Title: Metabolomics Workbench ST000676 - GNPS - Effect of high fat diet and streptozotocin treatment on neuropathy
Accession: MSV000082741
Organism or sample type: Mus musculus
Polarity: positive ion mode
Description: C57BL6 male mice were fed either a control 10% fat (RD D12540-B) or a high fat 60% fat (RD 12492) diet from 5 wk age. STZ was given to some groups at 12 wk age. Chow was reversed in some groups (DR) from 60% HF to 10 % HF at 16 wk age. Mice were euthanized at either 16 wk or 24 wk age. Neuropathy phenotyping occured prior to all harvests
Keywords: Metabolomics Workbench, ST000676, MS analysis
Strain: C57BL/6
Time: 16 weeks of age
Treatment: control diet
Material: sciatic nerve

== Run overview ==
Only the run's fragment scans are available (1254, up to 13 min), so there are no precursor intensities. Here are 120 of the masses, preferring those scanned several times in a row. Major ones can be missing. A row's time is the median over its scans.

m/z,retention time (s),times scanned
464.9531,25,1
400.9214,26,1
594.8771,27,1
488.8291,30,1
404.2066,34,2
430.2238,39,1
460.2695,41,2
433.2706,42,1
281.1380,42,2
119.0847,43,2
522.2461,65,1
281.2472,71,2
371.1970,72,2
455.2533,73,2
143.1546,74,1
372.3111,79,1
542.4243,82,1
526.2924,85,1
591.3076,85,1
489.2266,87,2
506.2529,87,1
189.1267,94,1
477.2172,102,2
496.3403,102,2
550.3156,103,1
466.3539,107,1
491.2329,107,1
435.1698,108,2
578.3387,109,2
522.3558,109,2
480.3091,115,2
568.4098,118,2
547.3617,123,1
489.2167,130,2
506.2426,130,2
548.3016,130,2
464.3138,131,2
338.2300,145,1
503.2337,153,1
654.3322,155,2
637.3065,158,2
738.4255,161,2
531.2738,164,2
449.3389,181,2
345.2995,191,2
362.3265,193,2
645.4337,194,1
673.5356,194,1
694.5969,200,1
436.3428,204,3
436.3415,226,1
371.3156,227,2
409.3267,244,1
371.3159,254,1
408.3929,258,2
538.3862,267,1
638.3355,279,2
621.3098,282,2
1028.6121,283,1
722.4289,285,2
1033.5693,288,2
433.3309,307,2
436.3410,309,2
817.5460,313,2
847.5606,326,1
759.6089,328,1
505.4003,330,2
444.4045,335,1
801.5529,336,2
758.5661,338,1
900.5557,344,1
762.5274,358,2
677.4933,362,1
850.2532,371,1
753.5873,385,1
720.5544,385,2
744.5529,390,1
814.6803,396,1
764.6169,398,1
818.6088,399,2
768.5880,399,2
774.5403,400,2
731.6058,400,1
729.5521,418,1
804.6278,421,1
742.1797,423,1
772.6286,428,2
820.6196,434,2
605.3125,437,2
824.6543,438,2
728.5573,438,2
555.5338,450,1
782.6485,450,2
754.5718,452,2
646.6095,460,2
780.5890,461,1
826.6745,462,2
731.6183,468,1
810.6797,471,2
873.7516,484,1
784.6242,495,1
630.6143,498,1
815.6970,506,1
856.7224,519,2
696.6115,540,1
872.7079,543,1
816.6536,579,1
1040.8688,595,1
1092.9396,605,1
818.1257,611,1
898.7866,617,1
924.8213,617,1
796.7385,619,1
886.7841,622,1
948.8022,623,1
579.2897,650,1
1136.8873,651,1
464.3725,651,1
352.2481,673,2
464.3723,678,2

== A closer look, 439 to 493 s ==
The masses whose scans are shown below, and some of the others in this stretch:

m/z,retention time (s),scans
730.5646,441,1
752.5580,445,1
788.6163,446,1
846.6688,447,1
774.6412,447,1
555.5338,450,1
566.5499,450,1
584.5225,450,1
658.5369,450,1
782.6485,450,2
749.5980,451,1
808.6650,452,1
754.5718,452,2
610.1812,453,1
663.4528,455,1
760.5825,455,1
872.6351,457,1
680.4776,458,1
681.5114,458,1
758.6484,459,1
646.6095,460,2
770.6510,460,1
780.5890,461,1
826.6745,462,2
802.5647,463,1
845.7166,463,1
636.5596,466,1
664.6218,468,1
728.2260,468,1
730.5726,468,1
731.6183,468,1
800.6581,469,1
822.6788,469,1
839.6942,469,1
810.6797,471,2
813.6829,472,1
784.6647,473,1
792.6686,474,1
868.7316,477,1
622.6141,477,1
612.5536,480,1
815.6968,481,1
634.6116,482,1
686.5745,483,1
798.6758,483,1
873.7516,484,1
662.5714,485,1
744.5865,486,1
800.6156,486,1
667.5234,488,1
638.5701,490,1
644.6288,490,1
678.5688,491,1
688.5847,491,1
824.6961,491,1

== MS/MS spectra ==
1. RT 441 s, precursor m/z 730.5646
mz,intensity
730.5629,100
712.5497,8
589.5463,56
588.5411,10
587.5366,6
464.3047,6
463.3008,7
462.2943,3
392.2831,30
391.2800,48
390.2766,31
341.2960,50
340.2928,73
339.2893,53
Ion formula probably C41H79NO7P+. What was isolated is the M+2 isotope of that ion.

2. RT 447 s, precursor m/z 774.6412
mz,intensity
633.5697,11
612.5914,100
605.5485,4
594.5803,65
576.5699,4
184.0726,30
Probably HexCer 38:0;O3, C44H87NO9, as [M+H]+.
Peaks: m/z 576.5699 C38H74NO2+; m/z 594.5803 C38H76NO3+; m/z 612.5914 C38H78NO4+; m/z 633.5697 C37H77O7+

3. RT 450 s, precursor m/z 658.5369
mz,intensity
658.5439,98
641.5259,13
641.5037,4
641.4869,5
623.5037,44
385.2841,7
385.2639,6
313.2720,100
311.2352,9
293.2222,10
Ion formula probably C41H72NO5+.
Peaks: m/z 311.2352 C22H31O+; m/z 313.2720 C19H37O3+; m/z 623.5037 C41H67O4+; m/z 658.5439 C41H72NO5+ (precursor)

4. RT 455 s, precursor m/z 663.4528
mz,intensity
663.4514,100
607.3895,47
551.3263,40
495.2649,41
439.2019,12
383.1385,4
C42H63O4P, seen as [M+H]+. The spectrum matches Tris(2,4-di-tert-butylphenyl)phosphate, CC(C)(C)c1ccc(OP(=O)(Oc2ccc(C(C)(C)C)cc2C(C)(C)C)Oc2ccc(C(C)(C)C)cc2C(C)(C)C)c(C(C)(C)C)c1 (MSI level 2). Belongs to Organic acids and derivatives > Organic phosphoric acids and derivatives.
Peaks: m/z 383.1385 C22H24O4P+; m/z 439.2019 C26H32O4P+; m/z 495.2649 C30H40O4P+; m/z 551.3263 C34H48O4P+; m/z 607.3895 C38H56O4P+; m/z 663.4514 C42H64O4P+ (precursor)

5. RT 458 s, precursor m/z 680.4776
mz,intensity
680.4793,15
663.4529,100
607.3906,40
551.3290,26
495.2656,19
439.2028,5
Elutes with scan 4, and the two masses fit one molecule, C42H63O4P, as [M+H]+ there and [M+NH4]+ here. [M+NH4]+ of C42H63O4P; best candidate, uncertain: Tris(2,4-di-tert-butylphenyl)phosphate, CC(C)(C)c1ccc(OP(=O)(Oc2ccc(C(C)(C)C)cc2C(C)(C)C)Oc2ccc(C(C)(C)C)cc2C(C)(C)C)c(C(C)(C)C)c1. Class: Organic phosphoric acids and derivatives.
Peaks: m/z 439.2028 C26H32O4P+; m/z 495.2656 C30H40O4P+; m/z 551.3290 C34H48O4P+; m/z 607.3906 C38H56O4P+; m/z 663.4529 C42H64O4P+; m/z 680.4793 C42H67NO4P+ (precursor)
Ranked candidates for C42H63O4P [M+NH4]+: Tris(2,4-di-tert-butylphenyl)phosphate, CC(C)(C)c1ccc(OP(=O)(Oc2ccc(C(C)(C)C)cc2C(C)(C)C)Oc2ccc(C(C)(C)C)cc2C(C)(C)C)c(C(C)(C)C)c1 (0.61); tris(3,5-ditert-butylphenyl) phosphate, CC(C)(C)c1cc(OP(=O)(Oc2cc(C(C)(C)C)cc(C(C)(C)C)c2)Oc2cc(C(C)(C)C)cc(C(C)(C)C)c2)cc(C(C)(C)C)c1 (0.04); none of these (0.35)

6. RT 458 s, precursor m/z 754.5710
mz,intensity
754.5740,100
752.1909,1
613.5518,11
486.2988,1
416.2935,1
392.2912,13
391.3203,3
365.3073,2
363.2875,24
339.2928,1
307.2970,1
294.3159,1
A weak lead: PE O-38:4, C43H80NO7P, [M+H]+.
Peaks: m/z 294.3159 C20H40N+; m/z 307.2970 C21H39O+; m/z 363.2875 C23H39O3+; m/z 391.3203 C25H43O3+; m/z 416.2935 C22H43NO4P+; m/z 486.2988 C25H45NO6P+; m/z 613.5518 C41H73O3+; m/z 754.5740 C43H81NO7P+ (precursor)

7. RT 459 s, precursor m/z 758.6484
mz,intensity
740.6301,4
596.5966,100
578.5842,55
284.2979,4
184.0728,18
Probably HexCer 38:0;O2, C44H87NO8, as [M+H]+.
Peaks: m/z 578.5842 C38H76NO2+; m/z 596.5966 C38H78NO3+

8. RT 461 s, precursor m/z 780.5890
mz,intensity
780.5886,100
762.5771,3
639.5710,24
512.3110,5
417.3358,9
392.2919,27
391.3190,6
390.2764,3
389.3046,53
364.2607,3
A weak lead: PE O-40:5, C45H82NO7P, [M+H]+.
Peaks: m/z 389.3046 C25H41O3+; m/z 391.3190 C25H43O3+; m/z 417.3358 C27H45O3+; m/z 512.3110 C27H47NO6P+; m/z 639.5710 C43H75O3+; m/z 762.5771 C45H81NO6P+; m/z 780.5886 C45H83NO7P+ (precursor)

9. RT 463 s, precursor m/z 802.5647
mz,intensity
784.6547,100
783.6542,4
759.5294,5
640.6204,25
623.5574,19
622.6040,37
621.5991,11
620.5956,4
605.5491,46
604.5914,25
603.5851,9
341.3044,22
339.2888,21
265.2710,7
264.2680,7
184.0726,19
Comes out with scan 8, and together they fit one molecule, C45H82NO7P, as [M+H]+ there and [M+Na]+ here. That would make the ion C45H82NNaO7P+.

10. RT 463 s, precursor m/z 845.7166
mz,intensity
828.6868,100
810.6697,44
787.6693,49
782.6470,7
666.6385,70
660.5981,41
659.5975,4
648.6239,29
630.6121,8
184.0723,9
Probably HexCer 42:1;O3, C48H93NO9, as [M+NH4]+. A better scan would help confirm this.
Peaks: m/z 648.6239 C42H82NO3+; m/z 666.6385 C42H84NO4+; m/z 782.6470 C46H88NO8+; m/z 828.6868 C48H94NO9+

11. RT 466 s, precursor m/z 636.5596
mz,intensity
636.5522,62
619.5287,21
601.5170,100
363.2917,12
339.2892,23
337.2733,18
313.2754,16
C39H74NO5+; most likely C39H70O5 as [M+NH4]+. No structure assigned. Class: Glycerolipids.
Peaks: m/z 337.2733 C21H37O3+; m/z 339.2892 C21H39O3+; m/z 601.5170 C39H69O4+; m/z 619.5287 C39H71O5+; m/z 636.5522 C39H74NO5+ (precursor)

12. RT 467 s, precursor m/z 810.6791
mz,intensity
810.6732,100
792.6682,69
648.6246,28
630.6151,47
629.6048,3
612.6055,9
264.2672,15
A weak lead: HexCer 42:2;O2, C48H91NO8, [M+H]+.
Peaks: m/z 264.2672 C18H34N+; m/z 612.6055 C42H78NO+; m/z 630.6151 C42H80NO2+; m/z 648.6246 C42H82NO3+; m/z 792.6682 C48H90NO7+; m/z 810.6732 C48H92NO8+ (precursor)

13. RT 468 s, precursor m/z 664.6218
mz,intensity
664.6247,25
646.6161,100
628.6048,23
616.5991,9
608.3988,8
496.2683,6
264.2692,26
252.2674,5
A weak lead: Cer 42:2;O3, C42H81NO4, [M+H]+.
Peaks: m/z 252.2674 C17H34N+; m/z 264.2692 C18H34N+; m/z 616.5991 C41H78NO2+; m/z 628.6048 C42H78NO2+; m/z 646.6161 C42H80NO3+; m/z 664.6247 C42H82NO4+ (precursor)

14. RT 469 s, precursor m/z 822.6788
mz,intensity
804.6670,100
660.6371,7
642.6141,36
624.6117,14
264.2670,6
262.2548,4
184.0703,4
C49H92NO8+; most likely C49H91NO8 as [M+H]+. No structure assigned. Class: Sphingolipids.
Peaks: m/z 264.2670 C18H34N+; m/z 804.6670 C49H90NO7+

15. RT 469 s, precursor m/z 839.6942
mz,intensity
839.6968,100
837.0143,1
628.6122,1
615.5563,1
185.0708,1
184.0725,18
Ion formula probably C49H96N2O6P+.
Peaks: m/z 184.0725 C5H15NO4P+; m/z 185.0708 C11H9N2O+; m/z 839.6968 C49H96N2O6P+ (precursor)

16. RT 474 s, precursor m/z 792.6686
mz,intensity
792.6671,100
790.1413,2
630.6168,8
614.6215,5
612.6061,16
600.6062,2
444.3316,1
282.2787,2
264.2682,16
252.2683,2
Comes out with scan 12, and the two masses fit one molecule, C48H91NO8, as [M+H]+ there and [M+H-H2O]+ here. So this ion is probably C48H90NO7+.
Peaks: m/z 252.2683 C17H34N+; m/z 264.2682 C18H34N+; m/z 282.2787 C18H36NO+; m/z 444.3316 C24H46NO6+; m/z 600.6062 C41H78NO+; m/z 612.6061 C42H78NO+; m/z 614.6215 C42H80NO+; m/z 630.6168 C42H80NO2+; m/z 792.6671 C48H90NO7+ (precursor)

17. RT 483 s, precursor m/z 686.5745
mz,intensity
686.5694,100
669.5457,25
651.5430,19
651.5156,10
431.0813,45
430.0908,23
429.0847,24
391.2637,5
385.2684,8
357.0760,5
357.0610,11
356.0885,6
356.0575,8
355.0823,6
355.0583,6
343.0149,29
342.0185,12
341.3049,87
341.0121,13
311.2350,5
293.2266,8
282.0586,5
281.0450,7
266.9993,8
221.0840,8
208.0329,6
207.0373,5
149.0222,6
Ion formula probably C43H76NO5+.

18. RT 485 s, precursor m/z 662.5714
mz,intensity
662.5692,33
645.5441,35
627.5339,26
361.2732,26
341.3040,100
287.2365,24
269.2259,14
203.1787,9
Fragments are those of a diacylglycerol. Mass fits DG 18:0_20:4, C41H72O5, as [M+NH4]+.
Peaks: m/z 203.1787 C15H23+; m/z 269.2259 C20H29+; m/z 287.2365 C20H31O+; m/z 341.3040 C21H41O3+; m/z 361.2732 C23H37O3+; m/z 627.5339 C41H71O4+; m/z 645.5441 C41H73O5+; m/z 662.5692 C41H76NO5+ (precursor)

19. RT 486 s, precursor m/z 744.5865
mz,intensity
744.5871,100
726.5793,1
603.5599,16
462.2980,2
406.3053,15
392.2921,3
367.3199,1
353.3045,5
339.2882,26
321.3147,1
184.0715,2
Ion formula C42H83NO7P+; adduct and structure open. Class: Glycerophospholipids.
Peaks: m/z 321.3147 C22H41O+; m/z 339.2882 C21H39O3+; m/z 353.3045 C22H41O3+; m/z 367.3199 C23H43O3+; m/z 406.3053 C21H45NO4P+; m/z 462.2980 C23H45NO6P+; m/z 726.5793 C42H81NO6P+; m/z 744.5871 C42H83NO7P+ (precursor)

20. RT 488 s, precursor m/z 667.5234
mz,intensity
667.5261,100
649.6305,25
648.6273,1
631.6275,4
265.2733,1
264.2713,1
Appears at about the same time as scan 18, and together they fit one molecule, C41H72O5, as [M+NH4]+ there and [M+Na]+ here. That would make the ion C41H72NaO5+.

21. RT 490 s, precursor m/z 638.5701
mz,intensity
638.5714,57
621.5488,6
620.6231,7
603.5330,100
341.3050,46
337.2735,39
Level 3: DG 18:0_18:2 | C39H72O5 | [M+NH4]+.
Peaks: m/z 337.2735 C21H37O3+; m/z 341.3050 C21H41O3+; m/z 603.5330 C39H71O4+; m/z 638.5714 C39H76NO5+ (precursor)

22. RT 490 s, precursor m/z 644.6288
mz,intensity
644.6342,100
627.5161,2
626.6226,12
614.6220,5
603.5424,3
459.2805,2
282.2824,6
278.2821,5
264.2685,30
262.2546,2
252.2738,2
Candidate ion formulas, none certain: C43H82NO2+ 0.23. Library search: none.

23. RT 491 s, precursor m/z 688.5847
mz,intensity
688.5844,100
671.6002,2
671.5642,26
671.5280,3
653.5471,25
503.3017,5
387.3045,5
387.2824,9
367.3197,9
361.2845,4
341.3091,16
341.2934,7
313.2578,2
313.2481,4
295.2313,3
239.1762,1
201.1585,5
Ion formula C43H78NO5+; adduct and structure open. A better scan would help confirm this.
Peaks: m/z 341.3091 C24H39N+•; m/z 367.3197 C23H43O3+; m/z 653.5471 C43H73O4+; m/z 671.5642 C43H75O5+; m/z 688.5844 C43H78NO5+ (precursor)

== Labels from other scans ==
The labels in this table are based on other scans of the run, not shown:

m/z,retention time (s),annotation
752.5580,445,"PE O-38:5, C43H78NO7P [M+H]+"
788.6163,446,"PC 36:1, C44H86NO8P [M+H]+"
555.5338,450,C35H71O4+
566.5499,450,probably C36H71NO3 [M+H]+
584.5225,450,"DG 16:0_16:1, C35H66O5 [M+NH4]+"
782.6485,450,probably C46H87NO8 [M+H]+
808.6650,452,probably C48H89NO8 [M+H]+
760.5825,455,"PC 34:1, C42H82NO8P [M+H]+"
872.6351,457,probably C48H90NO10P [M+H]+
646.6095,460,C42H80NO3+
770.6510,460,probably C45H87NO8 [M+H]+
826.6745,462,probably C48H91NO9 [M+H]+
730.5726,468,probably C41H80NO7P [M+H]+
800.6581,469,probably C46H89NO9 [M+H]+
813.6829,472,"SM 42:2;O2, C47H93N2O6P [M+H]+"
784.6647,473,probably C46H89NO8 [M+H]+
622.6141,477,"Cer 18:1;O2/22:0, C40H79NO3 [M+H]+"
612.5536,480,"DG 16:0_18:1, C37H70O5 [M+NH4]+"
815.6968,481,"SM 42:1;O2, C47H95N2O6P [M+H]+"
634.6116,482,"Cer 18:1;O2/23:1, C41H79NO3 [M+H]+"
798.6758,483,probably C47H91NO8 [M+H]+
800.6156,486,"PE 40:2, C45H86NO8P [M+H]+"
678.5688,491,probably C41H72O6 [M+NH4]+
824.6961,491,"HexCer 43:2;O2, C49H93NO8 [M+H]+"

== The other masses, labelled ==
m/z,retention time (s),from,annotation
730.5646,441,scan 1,perhaps an isotope peak of C41H79NO7P+
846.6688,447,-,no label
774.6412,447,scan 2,"likely HexCer 38:0;O3, C44H87NO9 [M+H]+"
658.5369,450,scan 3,tentatively C41H72NO5+
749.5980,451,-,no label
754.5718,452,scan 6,"tentatively PE O-38:4, C43H80NO7P [M+H]+"
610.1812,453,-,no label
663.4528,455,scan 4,"putatively Tris(2,4-di-tert-butylphenyl)phosphate, C42H63O4P [M+H]+, usually a lab contaminant"
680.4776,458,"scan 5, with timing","probably [M+NH4]+ of the molecule that gives 663.4528 (putatively Tris(2,4-di-tert-butylphenyl)phosphate), usually a lab contaminant"
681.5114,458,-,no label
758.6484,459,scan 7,"likely HexCer 38:0;O2, C44H87NO8 [M+H]+"
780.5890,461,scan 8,"tentatively PE O-40:5, C45H82NO7P [M+H]+"
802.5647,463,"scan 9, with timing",probably [M+Na]+ of the molecule that gives 780.5890 (tentatively PE O-40:5)
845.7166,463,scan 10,"likely HexCer 42:1;O3, C48H93NO9 [M+NH4]+"
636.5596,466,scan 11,probably C39H70O5 [M+NH4]+
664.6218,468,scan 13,"tentatively Cer 42:2;O3, C42H81NO4 [M+H]+"
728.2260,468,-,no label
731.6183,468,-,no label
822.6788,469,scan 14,probably C49H91NO8 [M+H]+
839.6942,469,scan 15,tentatively C49H96N2O6P+
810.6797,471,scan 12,"tentatively HexCer 42:2;O2, C48H91NO8 [M+H]+"
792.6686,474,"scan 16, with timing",probably [M+H-H2O]+ of the molecule that gives 810.6797 (tentatively HexCer 42:2;O2)
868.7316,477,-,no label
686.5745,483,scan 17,tentatively C43H76NO5+
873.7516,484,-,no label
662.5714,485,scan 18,"DG 18:0_20:4, C41H72O5 [M+NH4]+"
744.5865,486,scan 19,C42H83NO7P+
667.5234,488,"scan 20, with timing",probably [M+Na]+ of the molecule that gives 662.5714 (DG 18:0_20:4)
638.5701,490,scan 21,"DG 18:0_18:2, C39H72O5 [M+NH4]+"
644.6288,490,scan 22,no label
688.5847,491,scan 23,probably C43H78NO5+

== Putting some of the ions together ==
- At 455 s, 2 masses probably come from one molecule, putatively Tris(2,4-di-tert-butylphenyl)phosphate (C42H63O4P), usually a lab contaminant: 663.4528 [M+H]+ and 680.4776 [M+NH4]+.
- At 461 s, 2 masses probably come from one molecule, tentatively PE O-40:5 (C45H82NO7P): 780.5890 [M+H]+ and 802.5647 [M+Na]+.
- At 471 s, 2 masses probably come from one molecule, tentatively HexCer 42:2;O2 (C48H91NO8): 810.6797 [M+H]+ and 792.6686 [M+H-H2O]+.
- At 485 s, 2 masses probably come from one molecule, DG 18:0_20:4 (C41H72O5): 662.5714 [M+NH4]+ and 667.5234 [M+Na]+.